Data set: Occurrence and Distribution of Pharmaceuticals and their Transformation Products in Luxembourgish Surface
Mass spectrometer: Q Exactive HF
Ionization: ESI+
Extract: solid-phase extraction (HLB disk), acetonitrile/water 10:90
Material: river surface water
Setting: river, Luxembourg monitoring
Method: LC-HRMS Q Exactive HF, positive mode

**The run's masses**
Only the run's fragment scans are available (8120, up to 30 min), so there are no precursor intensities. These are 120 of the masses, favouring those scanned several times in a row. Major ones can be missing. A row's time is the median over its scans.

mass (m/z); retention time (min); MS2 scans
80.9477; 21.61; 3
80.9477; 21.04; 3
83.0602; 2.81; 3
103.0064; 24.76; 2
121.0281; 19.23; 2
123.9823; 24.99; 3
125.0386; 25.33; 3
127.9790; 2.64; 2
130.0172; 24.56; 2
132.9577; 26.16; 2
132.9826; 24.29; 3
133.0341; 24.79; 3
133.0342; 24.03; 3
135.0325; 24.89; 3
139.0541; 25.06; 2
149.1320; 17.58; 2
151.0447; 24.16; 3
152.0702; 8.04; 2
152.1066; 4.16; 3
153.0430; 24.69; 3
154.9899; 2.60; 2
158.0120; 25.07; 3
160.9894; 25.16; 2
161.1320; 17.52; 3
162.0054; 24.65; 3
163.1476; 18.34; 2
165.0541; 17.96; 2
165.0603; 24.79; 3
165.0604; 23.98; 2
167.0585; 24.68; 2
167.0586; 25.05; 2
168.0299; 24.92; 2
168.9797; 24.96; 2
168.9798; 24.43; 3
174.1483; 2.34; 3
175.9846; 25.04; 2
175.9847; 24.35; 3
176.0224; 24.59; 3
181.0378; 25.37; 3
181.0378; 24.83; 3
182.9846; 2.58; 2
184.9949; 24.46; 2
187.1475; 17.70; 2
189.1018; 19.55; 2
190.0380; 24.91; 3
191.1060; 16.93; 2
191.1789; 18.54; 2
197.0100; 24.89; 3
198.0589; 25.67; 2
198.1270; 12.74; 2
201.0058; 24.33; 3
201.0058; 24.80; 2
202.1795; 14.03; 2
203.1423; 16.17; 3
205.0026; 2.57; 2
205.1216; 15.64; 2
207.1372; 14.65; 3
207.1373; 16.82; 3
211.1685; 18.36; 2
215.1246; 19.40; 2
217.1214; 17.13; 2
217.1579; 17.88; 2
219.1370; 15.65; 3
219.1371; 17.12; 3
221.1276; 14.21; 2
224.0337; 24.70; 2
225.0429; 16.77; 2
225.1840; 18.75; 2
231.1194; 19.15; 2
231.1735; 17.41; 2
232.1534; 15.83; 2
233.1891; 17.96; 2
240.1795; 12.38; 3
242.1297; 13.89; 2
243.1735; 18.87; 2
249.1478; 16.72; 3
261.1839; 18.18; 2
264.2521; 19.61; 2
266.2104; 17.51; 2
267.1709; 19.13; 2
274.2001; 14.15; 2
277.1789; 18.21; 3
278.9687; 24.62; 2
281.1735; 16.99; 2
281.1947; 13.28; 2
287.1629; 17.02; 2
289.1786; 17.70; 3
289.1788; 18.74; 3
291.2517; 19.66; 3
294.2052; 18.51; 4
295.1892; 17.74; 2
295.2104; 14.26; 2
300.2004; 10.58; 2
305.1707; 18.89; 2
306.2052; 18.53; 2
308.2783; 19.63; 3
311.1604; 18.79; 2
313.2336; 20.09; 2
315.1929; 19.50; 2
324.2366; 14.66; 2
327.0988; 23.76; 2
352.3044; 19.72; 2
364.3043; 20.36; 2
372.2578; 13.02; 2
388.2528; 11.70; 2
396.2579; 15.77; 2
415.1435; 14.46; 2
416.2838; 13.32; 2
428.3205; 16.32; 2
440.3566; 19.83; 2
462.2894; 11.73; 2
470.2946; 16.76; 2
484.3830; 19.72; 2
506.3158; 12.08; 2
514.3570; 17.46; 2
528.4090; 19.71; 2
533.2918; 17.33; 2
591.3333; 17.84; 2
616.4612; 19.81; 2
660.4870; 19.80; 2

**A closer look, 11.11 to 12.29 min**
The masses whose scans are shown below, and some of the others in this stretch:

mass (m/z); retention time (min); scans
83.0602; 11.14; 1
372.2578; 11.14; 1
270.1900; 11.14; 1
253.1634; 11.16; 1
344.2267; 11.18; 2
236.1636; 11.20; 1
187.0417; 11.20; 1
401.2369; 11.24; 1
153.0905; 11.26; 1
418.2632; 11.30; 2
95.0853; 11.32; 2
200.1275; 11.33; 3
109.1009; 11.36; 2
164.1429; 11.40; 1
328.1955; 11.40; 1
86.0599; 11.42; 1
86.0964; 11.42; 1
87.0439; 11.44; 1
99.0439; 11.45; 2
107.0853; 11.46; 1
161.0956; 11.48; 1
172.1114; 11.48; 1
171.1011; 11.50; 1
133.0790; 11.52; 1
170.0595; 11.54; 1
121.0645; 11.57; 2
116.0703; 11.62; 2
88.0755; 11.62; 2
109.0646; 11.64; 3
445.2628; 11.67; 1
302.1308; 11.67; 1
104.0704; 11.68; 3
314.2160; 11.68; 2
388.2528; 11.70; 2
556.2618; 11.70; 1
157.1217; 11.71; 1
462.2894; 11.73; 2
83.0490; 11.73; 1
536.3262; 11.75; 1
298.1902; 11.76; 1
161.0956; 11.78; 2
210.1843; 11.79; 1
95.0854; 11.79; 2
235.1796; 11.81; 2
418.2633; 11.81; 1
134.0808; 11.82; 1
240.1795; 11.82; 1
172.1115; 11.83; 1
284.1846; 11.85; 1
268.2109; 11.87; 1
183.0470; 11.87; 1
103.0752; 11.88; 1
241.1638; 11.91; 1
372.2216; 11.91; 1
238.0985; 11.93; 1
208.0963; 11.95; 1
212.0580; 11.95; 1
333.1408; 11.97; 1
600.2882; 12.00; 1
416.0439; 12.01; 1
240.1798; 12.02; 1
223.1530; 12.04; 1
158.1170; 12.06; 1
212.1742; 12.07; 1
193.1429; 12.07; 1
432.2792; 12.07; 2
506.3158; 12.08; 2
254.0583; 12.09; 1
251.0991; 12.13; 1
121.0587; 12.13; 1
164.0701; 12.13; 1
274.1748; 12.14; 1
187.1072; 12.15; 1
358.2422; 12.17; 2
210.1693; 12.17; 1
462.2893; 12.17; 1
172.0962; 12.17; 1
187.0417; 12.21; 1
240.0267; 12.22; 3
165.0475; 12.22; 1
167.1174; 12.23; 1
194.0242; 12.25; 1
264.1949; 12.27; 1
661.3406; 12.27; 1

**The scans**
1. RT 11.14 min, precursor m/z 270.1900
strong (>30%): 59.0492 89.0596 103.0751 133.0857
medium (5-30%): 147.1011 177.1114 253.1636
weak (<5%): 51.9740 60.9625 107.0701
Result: [M+NH4]+ of C11H24O6: 2,5,8,11,14-Pentaoxahexadecan-16-ol, COCCOCCOCCOCCOCCO.
Candidates for C11H24O6 [M+NH4]+, with the chance of each:
2,5,8,11,14-Pentaoxahexadecan-16-ol, COCCOCCOCCOCCOCCO, p=0.93
something else, p=0.07
Peak assignments:
253.1636 = C11H25O6+ loss of NH3
177.1114 = C8H17O4+
147.1011 = C7H15O3+ (*CCOCCOCCOC)
133.0857 = C6H13O3+
103.0751 = C5H11O2+ (*CCOCCOC)
89.0596 = C4H9O2+
59.0492 = C3H7O+

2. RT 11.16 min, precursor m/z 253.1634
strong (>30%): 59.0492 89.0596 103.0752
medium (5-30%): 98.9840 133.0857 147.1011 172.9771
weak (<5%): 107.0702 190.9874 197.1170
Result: Appears at about the same time as scan 1, and the two masses fit one molecule, C11H24O6, as [M+NH4]+ there and [M+H]+ here. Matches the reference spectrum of 2,5,8,11,14-Pentaoxahexadecan-16-ol. Formula C11H24O6, ion [M+H]+, structure COCCOCCOCCOCCOCCO.
Peak assignments:
147.1011 = C7H15O3+ (*CCOCCOCCOC)
133.0857 = C6H13O3+ loss of C5H12O3
103.0752 = C5H11O2+ (*CCOCCOC)
89.0596 = C4H9O2+ loss of C7H16O4
59.0492 = C3H7O+ loss of C8H18O5

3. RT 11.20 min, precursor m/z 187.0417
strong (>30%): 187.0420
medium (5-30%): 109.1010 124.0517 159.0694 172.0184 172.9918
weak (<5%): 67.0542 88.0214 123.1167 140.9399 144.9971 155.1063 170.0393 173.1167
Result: C8H11O3S+; most likely C8H10O3S as [M+H]+. No structure assigned.
Candidates for C8H10O3S [M+H]+, with the chance of each:
COc1cc([S+](C)[O-])ccc1O (in silico), p=0.11
something else, p=0.89
Peak assignments:
187.0420 = precursor
172.0184 = C7H8O3S+•
170.0393 = C8H10O2S+•
124.0517 = C7H8O2+•
67.0542 = C5H7+ loss of C3H4O3S

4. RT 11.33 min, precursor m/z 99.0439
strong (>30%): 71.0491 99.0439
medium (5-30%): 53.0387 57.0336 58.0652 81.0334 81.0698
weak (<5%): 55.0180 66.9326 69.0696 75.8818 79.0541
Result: Ion formula C5H7O2+; adduct and structure open.
Peak assignments:
99.0439 = precursor
81.0334 = C5H5O+ loss of H2O
71.0491 = C4H7O+ loss of CO
57.0336 = C3H5O+ loss of C2H2O
53.0387 = C4H5+ loss of CH2O2

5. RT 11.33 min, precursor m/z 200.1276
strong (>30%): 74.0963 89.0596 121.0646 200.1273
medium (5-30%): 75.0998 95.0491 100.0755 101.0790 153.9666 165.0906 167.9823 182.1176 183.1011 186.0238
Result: Ion formula C10H18NO3+; adduct and structure open.
Peak assignments:
200.1273 = precursor
183.1011 = C10H15O3+ loss of NH3
182.1176 = C10H16NO2+ loss of H2O
165.0906 = C10H13O2+ loss of H2O + NH3
121.0646 = C8H9O+
95.0491 = C6H7O+ loss of C4H11NO2
89.0596 = C4H9O2+ loss of C6H9NO

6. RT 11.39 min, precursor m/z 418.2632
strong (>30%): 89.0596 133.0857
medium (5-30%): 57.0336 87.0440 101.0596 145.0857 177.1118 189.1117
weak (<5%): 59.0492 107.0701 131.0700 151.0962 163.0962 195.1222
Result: C17H40NO10+; most likely C17H36O10 as [M+NH4]+. No structure assigned. Likely class: Glycerolipids.
Candidates for C17H36O10 [M+NH4]+, with the chance of each:
OCCOCCOCCOCCOCCOCC(O)COCCOCCO (in silico), p=0.08
OCCOCCOCCOCCOCC(O)COCCOCCOCCO (in silico), p=0.07
something else, p=0.85
Peak assignments:
189.1117 = C9H17O4+
177.1118 = C8H17O4+
151.0962 = C6H15O4+
145.0857 = C7H13O3+
133.0857 = C6H13O3+
101.0596 = C5H9O2+
89.0596 = C4H9O2+
87.0440 = C4H7O2+
57.0336 = C3H5O+

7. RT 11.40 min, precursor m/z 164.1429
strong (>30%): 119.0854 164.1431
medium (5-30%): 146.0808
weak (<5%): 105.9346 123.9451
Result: Ion formula C11H18N+; adduct and structure open.
Peak assignments:
164.1431 = precursor
119.0854 = C9H11+ loss of C2H7N

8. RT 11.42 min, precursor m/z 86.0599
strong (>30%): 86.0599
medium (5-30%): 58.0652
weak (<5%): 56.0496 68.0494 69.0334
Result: C4H8NO+; most likely C4H7NO as [M+H]+. No structure assigned.
Candidates for C4H7NO [M+H]+, with the chance of each:
Methacrylamide, C=C(C)C(N)=O, p=0.24
3-aminobut-3-en-2-one, C=C(N)C(C)=O, p=0.03
something else, p=0.73
Peak assignments:
86.0599 = precursor
69.0334 = C4H5O+ loss of NH3
68.0494 = C4H6N+ loss of H2O
58.0652 = C3H8N+ loss of CO

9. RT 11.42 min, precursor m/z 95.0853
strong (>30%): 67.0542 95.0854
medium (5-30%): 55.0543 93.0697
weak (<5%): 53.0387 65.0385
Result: Ion formula C7H11+; adduct and structure open. Possibly formed in the source.
Peak assignments:
95.0854 = precursor
67.0542 = C5H7+ loss of C2H4
65.0385 = C5H5+ loss of C2H6
55.0543 = C4H7+ loss of C3H4
53.0387 = C4H5+ loss of C3H6

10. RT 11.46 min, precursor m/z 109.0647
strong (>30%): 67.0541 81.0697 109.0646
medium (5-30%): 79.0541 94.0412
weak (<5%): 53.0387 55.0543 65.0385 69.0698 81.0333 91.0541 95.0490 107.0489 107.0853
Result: Ion formula C7H9O+; adduct and structure open.
Peak assignments:
109.0646 = precursor
95.0490 = C6H7O+ loss of CH2
94.0412 = C6H6O+•
91.0541 = C7H7+ loss of H2O
81.0697 = C6H9+ loss of CO
79.0541 = C6H7+ loss of CH2O
67.0541 = C5H7+ loss of C2H2O
55.0543 = C4H7+ loss of C3H2O
53.0387 = C4H5+ loss of C3H4O

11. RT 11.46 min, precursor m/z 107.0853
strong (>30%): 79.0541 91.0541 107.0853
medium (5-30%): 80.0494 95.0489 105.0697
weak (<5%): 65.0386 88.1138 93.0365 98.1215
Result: Ion formula C8H11+; adduct and structure open.
Candidates for C8H12O [M+H-H2O]+, with the chance of each:
2,5-dimethylcyclohexa-2,4-dien-1-ol, CC1=CC=C(C)C(O)C1, p=0.07
1,5-dimethylcyclohexa-2,4-dien-1-ol, CC1=CC=CC(C)(O)C1, p=0.06
1,4-dimethylcyclohexa-2,4-dien-1-ol, CC1=CCC(C)(O)C=C1, p=0.05
something else, p=0.82
Peak assignments:
107.0853 = precursor
91.0541 = C7H7+ loss of CH4
79.0541 = C6H7+ loss of C2H4
65.0386 = C5H5+ loss of C3H6

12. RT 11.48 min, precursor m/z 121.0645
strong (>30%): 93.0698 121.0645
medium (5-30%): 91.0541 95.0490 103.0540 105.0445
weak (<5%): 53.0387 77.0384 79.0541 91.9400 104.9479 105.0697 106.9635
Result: Ion formula C8H9O+; adduct and structure open.
Peak assignments:
121.0645 = precursor
103.0540 = C8H7+ loss of H2O
95.0490 = C6H7O+ loss of C2H2
93.0698 = C7H9+ loss of CO
91.0541 = C7H7+ loss of CH2O
79.0541 = C6H7+ loss of C2H2O
53.0387 = C4H5+ loss of C4H4O

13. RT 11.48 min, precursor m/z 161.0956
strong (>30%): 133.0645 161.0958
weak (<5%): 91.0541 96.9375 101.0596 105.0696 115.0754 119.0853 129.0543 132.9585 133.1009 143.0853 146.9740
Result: Ion formula C11H13O+; adduct and structure open.
Peak assignments:
161.0958 = precursor
143.0853 = C11H11+ loss of H2O
133.1009 = C10H13+ loss of CO
133.0645 = C9H9O+ loss of C2H4
119.0853 = C9H11+ loss of C2H2O
105.0696 = C8H9+ loss of C3H4O

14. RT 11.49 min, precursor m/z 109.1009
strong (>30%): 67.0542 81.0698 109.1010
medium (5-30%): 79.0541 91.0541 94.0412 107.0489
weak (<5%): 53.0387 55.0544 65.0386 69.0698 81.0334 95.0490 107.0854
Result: Ion formula C8H13+; adduct and structure open.
Peak assignments:
109.1010 = precursor
81.0698 = C6H9+ loss of C2H4
79.0541 = C6H7+ loss of C2H6
67.0542 = C5H7+ loss of C3H6
55.0544 = C4H7+ loss of C4H6

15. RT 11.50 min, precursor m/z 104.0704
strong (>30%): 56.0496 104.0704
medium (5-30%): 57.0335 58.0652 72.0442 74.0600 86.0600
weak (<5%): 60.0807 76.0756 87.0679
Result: Ion formula C4H10NO2+; adduct and structure open.
Peak assignments:
104.0704 = precursor
86.0600 = C4H8NO+ loss of H2O
76.0756 = C3H10NO+ loss of CO
74.0600 = C3H8NO+ loss of CH2O
72.0442 = C3H6NO+ loss of CH4O
58.0652 = C3H8N+ loss of CH2O2
57.0335 = C3H5O+ loss of CH5NO
56.0496 = C3H6N+ loss of CH4O2

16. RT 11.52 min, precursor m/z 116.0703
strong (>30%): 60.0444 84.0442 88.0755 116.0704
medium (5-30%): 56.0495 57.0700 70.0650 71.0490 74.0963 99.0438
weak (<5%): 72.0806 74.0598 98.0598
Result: Ion formula C5H10NO2+; adduct and structure open.
Peak assignments:
116.0704 = precursor
99.0438 = C5H7O2+ loss of NH3
88.0755 = C4H10NO+ loss of CO
84.0442 = C4H6NO+ loss of CH4O
74.0598 = C3H8NO+ loss of C2H2O
72.0806 = C4H10N+ loss of CO2
71.0490 = C4H7O+ loss of CH3NO
70.0650 = C4H8N+ loss of CH2O2
60.0444 = C2H6NO+ loss of C3H4O
57.0700 = C4H9+ loss of CHNO2
56.0495 = C3H6N+ loss of C2H4O2

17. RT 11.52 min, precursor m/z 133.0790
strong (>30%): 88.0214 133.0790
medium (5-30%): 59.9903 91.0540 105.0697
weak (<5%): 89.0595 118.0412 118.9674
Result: Likely Tetramethylthiourea, CN(C)C(=S)N(C)C (C5H12N2S, [M+H]+). Likely class: Thioureas.
Candidates for C5H12N2S [M+H]+, with the chance of each:
Tetramethylthiourea, CN(C)C(=S)N(C)C, p=0.72
something else, p=0.28
Peak assignments:
133.0790 = precursor
88.0214 = C3H6NS+ loss of C2H7N
59.9903 = CH2NS+ loss of C4H11N

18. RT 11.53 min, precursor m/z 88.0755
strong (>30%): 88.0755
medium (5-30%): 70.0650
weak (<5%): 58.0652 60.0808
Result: C4H10NO+; most likely C4H9NO as [M+H]+. No structure assigned.
Candidates for C4H9NO [M+H]+, with the chance of each:
3-ethylaziridin-2-ol, CCC1NC1O, p=0.26
2-(1-Aziridinyl)ethanol, OCCN1CC1, p=0.13
3-aminobut-3-en-2-ol, C=C(N)C(C)O, p=0.09
something else, p=0.52
Peak assignments:
88.0755 = precursor
70.0650 = C4H8N+ loss of H2O
60.0808 = C3H10N+ loss of CO

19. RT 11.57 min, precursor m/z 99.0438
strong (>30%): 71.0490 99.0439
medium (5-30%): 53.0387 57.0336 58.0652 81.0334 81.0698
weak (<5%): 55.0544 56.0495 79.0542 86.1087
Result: Ion formula C5H7O2+; adduct and structure open.
Peak assignments:
99.0439 = precursor
81.0334 = C5H5O+ loss of H2O
71.0490 = C4H7O+ loss of CO
57.0336 = C3H5O+ loss of C2H2O
53.0387 = C4H5+ loss of CH2O2

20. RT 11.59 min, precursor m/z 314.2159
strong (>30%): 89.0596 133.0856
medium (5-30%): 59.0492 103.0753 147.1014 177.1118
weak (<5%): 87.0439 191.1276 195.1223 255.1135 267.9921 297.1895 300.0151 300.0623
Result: C13H32NO7+; most likely C13H28O7 as [M+NH4]+. No structure assigned.
Peak assignments:
195.1223 = C8H19O5+ loss of C5H13NO2
147.1014 = C7H15O3+
133.0856 = C6H13O3+
103.0753 = C5H11O2+
89.0596 = C4H9O2+
87.0439 = C4H7O2+
59.0492 = C3H7O+

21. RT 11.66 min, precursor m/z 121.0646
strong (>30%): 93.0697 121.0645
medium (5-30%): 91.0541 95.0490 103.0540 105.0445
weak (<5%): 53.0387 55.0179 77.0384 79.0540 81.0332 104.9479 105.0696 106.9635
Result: Ion formula C8H9O+; adduct and structure open.
Peak assignments:
121.0645 = precursor
103.0540 = C8H7+ loss of H2O
95.0490 = C6H7O+ loss of C2H2
93.0697 = C7H9+ loss of CO
91.0541 = C7H7+ loss of CH2O
79.0540 = C6H7+ loss of C2H2O
53.0387 = C4H5+ loss of C4H4O

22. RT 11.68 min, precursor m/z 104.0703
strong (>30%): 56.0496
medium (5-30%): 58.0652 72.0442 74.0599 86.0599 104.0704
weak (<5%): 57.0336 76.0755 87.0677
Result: Ion formula C4H10NO2+; adduct and structure open.
Peak assignments:
104.0704 = precursor
86.0599 = C4H8NO+ loss of H2O
74.0599 = C3H8NO+ loss of CH2O
72.0442 = C3H6NO+ loss of CH4O
58.0652 = C3H8N+ loss of CH2O2
57.0336 = C3H5O+ loss of CH5NO
56.0496 = C3H6N+ loss of CH4O2

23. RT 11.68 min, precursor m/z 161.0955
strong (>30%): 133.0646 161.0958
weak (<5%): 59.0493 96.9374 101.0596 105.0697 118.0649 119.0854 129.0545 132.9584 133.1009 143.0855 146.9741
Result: Ion formula C11H13O+; adduct and structure open.
Peak assignments:
161.0958 = precursor
143.0855 = C11H11+ loss of H2O
133.1009 = C10H13+ loss of CO
133.0646 = C9H9O+ loss of C2H4
119.0854 = C9H11+ loss of C2H2O
105.0697 = C8H9+ loss of C3H4O

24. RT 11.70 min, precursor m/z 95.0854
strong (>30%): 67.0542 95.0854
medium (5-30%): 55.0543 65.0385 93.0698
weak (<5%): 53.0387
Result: Ion formula C7H11+; adduct and structure open.
Peak assignments:
95.0854 = precursor
67.0542 = C5H7+ loss of C2H4
65.0385 = C5H5+ loss of C2H6
55.0543 = C4H7+ loss of C3H4
53.0387 = C4H5+ loss of C3H6

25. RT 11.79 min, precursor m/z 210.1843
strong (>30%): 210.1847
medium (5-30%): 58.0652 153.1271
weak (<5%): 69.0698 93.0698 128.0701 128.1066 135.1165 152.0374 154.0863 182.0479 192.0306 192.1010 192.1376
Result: Ion formula C13H24NO+; adduct and structure open.
Candidates for C13H23NO [M+H]+, with the chance of each:
N-cyclopropyldec-4-enamide, CCCCCC=CCCC(=O)NC1CC1, p=0.08
CC1C(=O)C(CN(C)C)C2CC1C2(C)C, p=0.06
CC1C2CC(C(CN(C)C)C2=O)C1(C)C, p=0.05
something else, p=0.81
Peak assignments:
210.1847 = precursor
153.1271 = C10H17O+ loss of C3H7N
135.1165 = C10H15+ loss of C3H9NO
128.1066 = C7H14NO+ loss of C6H10
93.0698 = C7H9+ loss of C6H15NO
69.0698 = C5H9+ loss of C8H15NO
58.0652 = C3H8N+ loss of C10H16O

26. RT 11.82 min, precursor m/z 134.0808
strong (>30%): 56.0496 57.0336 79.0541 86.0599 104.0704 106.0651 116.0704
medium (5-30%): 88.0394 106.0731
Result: Neutral losses: H2O to 116.0704, CH2O to 104.0704, C2H6O to 88.0394. Fragments with one fitting formula: 116.0704 C5H10NO2+, 104.0704 C4H10NO2+, 88.0394 C3H6NO2+, 86.0599 C4H8NO+, 57.0336 C3H5O+, 56.0496 C3H6N+.

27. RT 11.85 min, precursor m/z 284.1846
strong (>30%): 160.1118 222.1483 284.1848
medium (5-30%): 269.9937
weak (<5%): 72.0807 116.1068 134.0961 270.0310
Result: Ion formula C15H26NO4+; adduct and structure open.
Peak assignments:
284.1848 = precursor
222.1483 = C13H20NO2+ loss of C2H6O2
134.0961 = C9H12N+ loss of C6H14O4

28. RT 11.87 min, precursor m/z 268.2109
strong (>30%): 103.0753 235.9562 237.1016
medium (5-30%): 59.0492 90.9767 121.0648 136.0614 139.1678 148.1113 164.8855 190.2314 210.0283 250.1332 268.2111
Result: Fragments with one fitting formula: 59.0492 C3H7O+.

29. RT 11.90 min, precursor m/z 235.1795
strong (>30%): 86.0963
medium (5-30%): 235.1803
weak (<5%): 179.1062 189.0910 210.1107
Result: C14H23N2O+; most likely C14H22N2O as [M+H]+. No structure assigned.
Peak assignments:
235.1803 = precursor
86.0963 = C5H12N+ loss of C9H11NO

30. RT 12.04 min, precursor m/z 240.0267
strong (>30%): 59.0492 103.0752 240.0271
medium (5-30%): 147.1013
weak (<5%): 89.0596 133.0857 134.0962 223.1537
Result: Formula candidates: C6H11NO7P+ 0.33. Fragments with one fitting formula: 59.0492 C3H7O+.

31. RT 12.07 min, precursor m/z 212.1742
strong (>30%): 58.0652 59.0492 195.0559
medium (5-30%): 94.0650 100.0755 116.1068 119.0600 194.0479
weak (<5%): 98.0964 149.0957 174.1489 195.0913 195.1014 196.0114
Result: Fragments with one fitting formula: 94.0650 C6H8N+, 59.0492 C3H7O+, 58.0652 C3H8N+.

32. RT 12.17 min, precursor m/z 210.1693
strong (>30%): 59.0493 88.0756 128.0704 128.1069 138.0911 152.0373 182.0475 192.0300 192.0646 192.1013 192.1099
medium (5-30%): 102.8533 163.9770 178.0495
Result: Best ion formula, uncertain: C9H24NO4+. This ion alone may not settle the call.

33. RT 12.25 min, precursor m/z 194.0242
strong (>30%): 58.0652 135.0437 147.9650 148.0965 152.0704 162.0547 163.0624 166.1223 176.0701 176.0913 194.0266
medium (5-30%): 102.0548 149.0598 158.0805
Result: Fragments with one fitting formula: 102.0548 C4H8NO2+, 58.0652 C3H8N+.

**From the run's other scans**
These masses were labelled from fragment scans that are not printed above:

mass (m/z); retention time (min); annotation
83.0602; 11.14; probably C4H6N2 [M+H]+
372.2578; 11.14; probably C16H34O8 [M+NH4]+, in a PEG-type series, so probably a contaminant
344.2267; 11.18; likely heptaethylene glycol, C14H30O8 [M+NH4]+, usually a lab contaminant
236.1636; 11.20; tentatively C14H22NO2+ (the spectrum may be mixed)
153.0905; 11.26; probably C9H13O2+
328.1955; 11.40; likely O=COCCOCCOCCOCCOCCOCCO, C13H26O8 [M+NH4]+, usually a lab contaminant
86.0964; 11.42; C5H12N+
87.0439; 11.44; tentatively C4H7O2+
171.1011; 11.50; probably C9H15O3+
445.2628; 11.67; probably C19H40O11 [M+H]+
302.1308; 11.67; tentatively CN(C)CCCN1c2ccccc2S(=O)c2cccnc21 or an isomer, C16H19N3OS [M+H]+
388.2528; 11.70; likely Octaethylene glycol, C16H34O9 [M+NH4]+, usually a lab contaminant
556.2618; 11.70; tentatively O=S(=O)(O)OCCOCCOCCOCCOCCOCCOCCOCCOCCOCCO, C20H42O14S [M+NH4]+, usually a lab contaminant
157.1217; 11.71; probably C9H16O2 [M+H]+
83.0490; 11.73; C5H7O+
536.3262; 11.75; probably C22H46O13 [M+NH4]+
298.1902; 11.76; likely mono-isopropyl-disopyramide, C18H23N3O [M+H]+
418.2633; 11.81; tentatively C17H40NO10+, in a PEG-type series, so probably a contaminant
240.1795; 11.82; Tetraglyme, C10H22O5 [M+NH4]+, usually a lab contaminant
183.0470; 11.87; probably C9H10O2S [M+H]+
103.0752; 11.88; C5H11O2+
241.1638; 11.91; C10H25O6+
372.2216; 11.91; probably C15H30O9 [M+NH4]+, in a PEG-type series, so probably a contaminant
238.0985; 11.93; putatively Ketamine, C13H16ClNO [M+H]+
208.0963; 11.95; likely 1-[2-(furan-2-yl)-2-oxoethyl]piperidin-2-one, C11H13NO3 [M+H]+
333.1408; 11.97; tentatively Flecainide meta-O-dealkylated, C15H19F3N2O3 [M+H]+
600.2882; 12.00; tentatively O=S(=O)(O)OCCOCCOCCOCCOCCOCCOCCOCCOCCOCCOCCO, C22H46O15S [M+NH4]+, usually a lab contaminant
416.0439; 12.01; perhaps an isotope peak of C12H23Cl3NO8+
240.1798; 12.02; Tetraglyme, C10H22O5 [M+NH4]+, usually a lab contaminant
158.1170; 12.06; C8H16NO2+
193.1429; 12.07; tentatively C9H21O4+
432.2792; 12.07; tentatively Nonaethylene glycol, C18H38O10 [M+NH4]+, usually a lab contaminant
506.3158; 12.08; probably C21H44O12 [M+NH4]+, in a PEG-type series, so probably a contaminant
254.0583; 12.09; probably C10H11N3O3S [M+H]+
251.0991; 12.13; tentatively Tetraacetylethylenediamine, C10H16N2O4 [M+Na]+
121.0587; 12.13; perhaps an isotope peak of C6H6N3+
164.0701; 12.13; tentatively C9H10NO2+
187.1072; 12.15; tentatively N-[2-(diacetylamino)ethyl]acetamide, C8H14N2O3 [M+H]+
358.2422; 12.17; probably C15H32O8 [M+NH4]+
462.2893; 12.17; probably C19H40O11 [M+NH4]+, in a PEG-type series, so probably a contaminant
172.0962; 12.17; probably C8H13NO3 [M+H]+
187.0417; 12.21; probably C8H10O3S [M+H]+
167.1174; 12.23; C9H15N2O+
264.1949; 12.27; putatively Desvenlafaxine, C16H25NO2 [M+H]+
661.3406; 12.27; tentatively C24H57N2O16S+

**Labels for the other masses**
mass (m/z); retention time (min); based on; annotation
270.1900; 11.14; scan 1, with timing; probably [M+NH4]+ of the molecule that gives 253.1634 (putatively 2,5,8,11,14-Pentaoxahexadecan-16-ol), usually a lab contaminant
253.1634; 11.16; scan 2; putatively 2,5,8,11,14-Pentaoxahexadecan-16-ol, C11H24O6 [M+H]+, usually a lab contaminant
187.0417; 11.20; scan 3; probably C8H10O3S [M+H]+
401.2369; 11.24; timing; probably [M+H]+ of the molecule that gives 418.2632 (C17H36O10), in a PEG-type series, so probably a contaminant
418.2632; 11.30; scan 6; probably C17H36O10 [M+NH4]+, in a PEG-type series, so probably a contaminant
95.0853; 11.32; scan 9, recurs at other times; C7H11+ (perhaps background, or a peak's tail)
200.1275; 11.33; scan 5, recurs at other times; C10H18NO3+ (perhaps background, or a peak's tail)
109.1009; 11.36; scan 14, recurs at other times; C8H13+ (perhaps background, or a peak's tail)
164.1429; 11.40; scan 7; C11H18N+
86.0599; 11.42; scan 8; probably C4H7NO [M+H]+
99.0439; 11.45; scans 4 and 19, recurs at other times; C5H7O2+ (perhaps background, or a peak's tail)
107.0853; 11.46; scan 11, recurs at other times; C8H11+ (perhaps background, or a peak's tail)
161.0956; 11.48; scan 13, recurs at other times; C11H13O+ (perhaps background, or a peak's tail)
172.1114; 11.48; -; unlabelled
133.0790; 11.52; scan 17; likely Tetramethylthiourea, C5H12N2S [M+H]+, usually a lab contaminant
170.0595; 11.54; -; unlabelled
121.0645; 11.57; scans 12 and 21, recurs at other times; C8H9O+ (perhaps background, or a peak's tail)
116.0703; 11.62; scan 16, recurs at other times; C5H10NO2+ (perhaps background, or a peak's tail)
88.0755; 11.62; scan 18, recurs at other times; probably C4H9NO [M+H]+ (perhaps background, or a peak's tail)
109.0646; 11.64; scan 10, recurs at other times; C7H9O+ (perhaps background, or a peak's tail)
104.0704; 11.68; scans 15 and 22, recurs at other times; C4H10NO2+ (perhaps background, or a peak's tail)
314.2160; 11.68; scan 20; probably C13H28O7 [M+NH4]+
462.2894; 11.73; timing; probably [M+NH4]+ of the molecule that gives 445.2628 (C19H40O11)
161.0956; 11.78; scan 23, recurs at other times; C11H13O+ (perhaps background, or a peak's tail)
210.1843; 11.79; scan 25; C13H24NO+
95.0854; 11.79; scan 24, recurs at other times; C7H11+ (perhaps background, or a peak's tail)
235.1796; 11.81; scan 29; probably C14H22N2O [M+H]+
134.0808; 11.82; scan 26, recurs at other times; unlabelled (perhaps background, or a peak's tail)
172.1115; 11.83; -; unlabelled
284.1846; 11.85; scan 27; C15H26NO4+
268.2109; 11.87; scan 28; unlabelled
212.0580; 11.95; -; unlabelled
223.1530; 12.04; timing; probably [M+H]+ of the molecule that gives 240.1798 (Tetraglyme), usually a lab contaminant
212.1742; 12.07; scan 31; unlabelled
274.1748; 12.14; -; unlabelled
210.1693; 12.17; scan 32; tentatively C9H24NO4+
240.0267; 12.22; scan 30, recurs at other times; unlabelled (perhaps background, or a peak's tail)
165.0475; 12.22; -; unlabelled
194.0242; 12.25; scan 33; unlabelled

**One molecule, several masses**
- At 11.16 min, 2 masses probably come from one molecule, putatively 2,5,8,11,14-Pentaoxahexadecan-16-ol (C11H24O6), usually a lab contaminant: 253.1634 [M+H]+ and 270.1900 [M+NH4]+.
- At 11.30 min, 2 masses probably come from one molecule, C17H36O10, in a PEG-type series, so probably a contaminant: 418.2632 [M+NH4]+ and 401.2369 [M+H]+.
- At 11.67 min, 2 masses probably come from one molecule, C19H40O11: 445.2628 [M+H]+ and 462.2894 [M+NH4]+.
- At 12.02 min, 2 masses probably come from one molecule, Tetraglyme (C10H22O5), usually a lab contaminant: 240.1798 [M+NH4]+ and 223.1530 [M+H]+.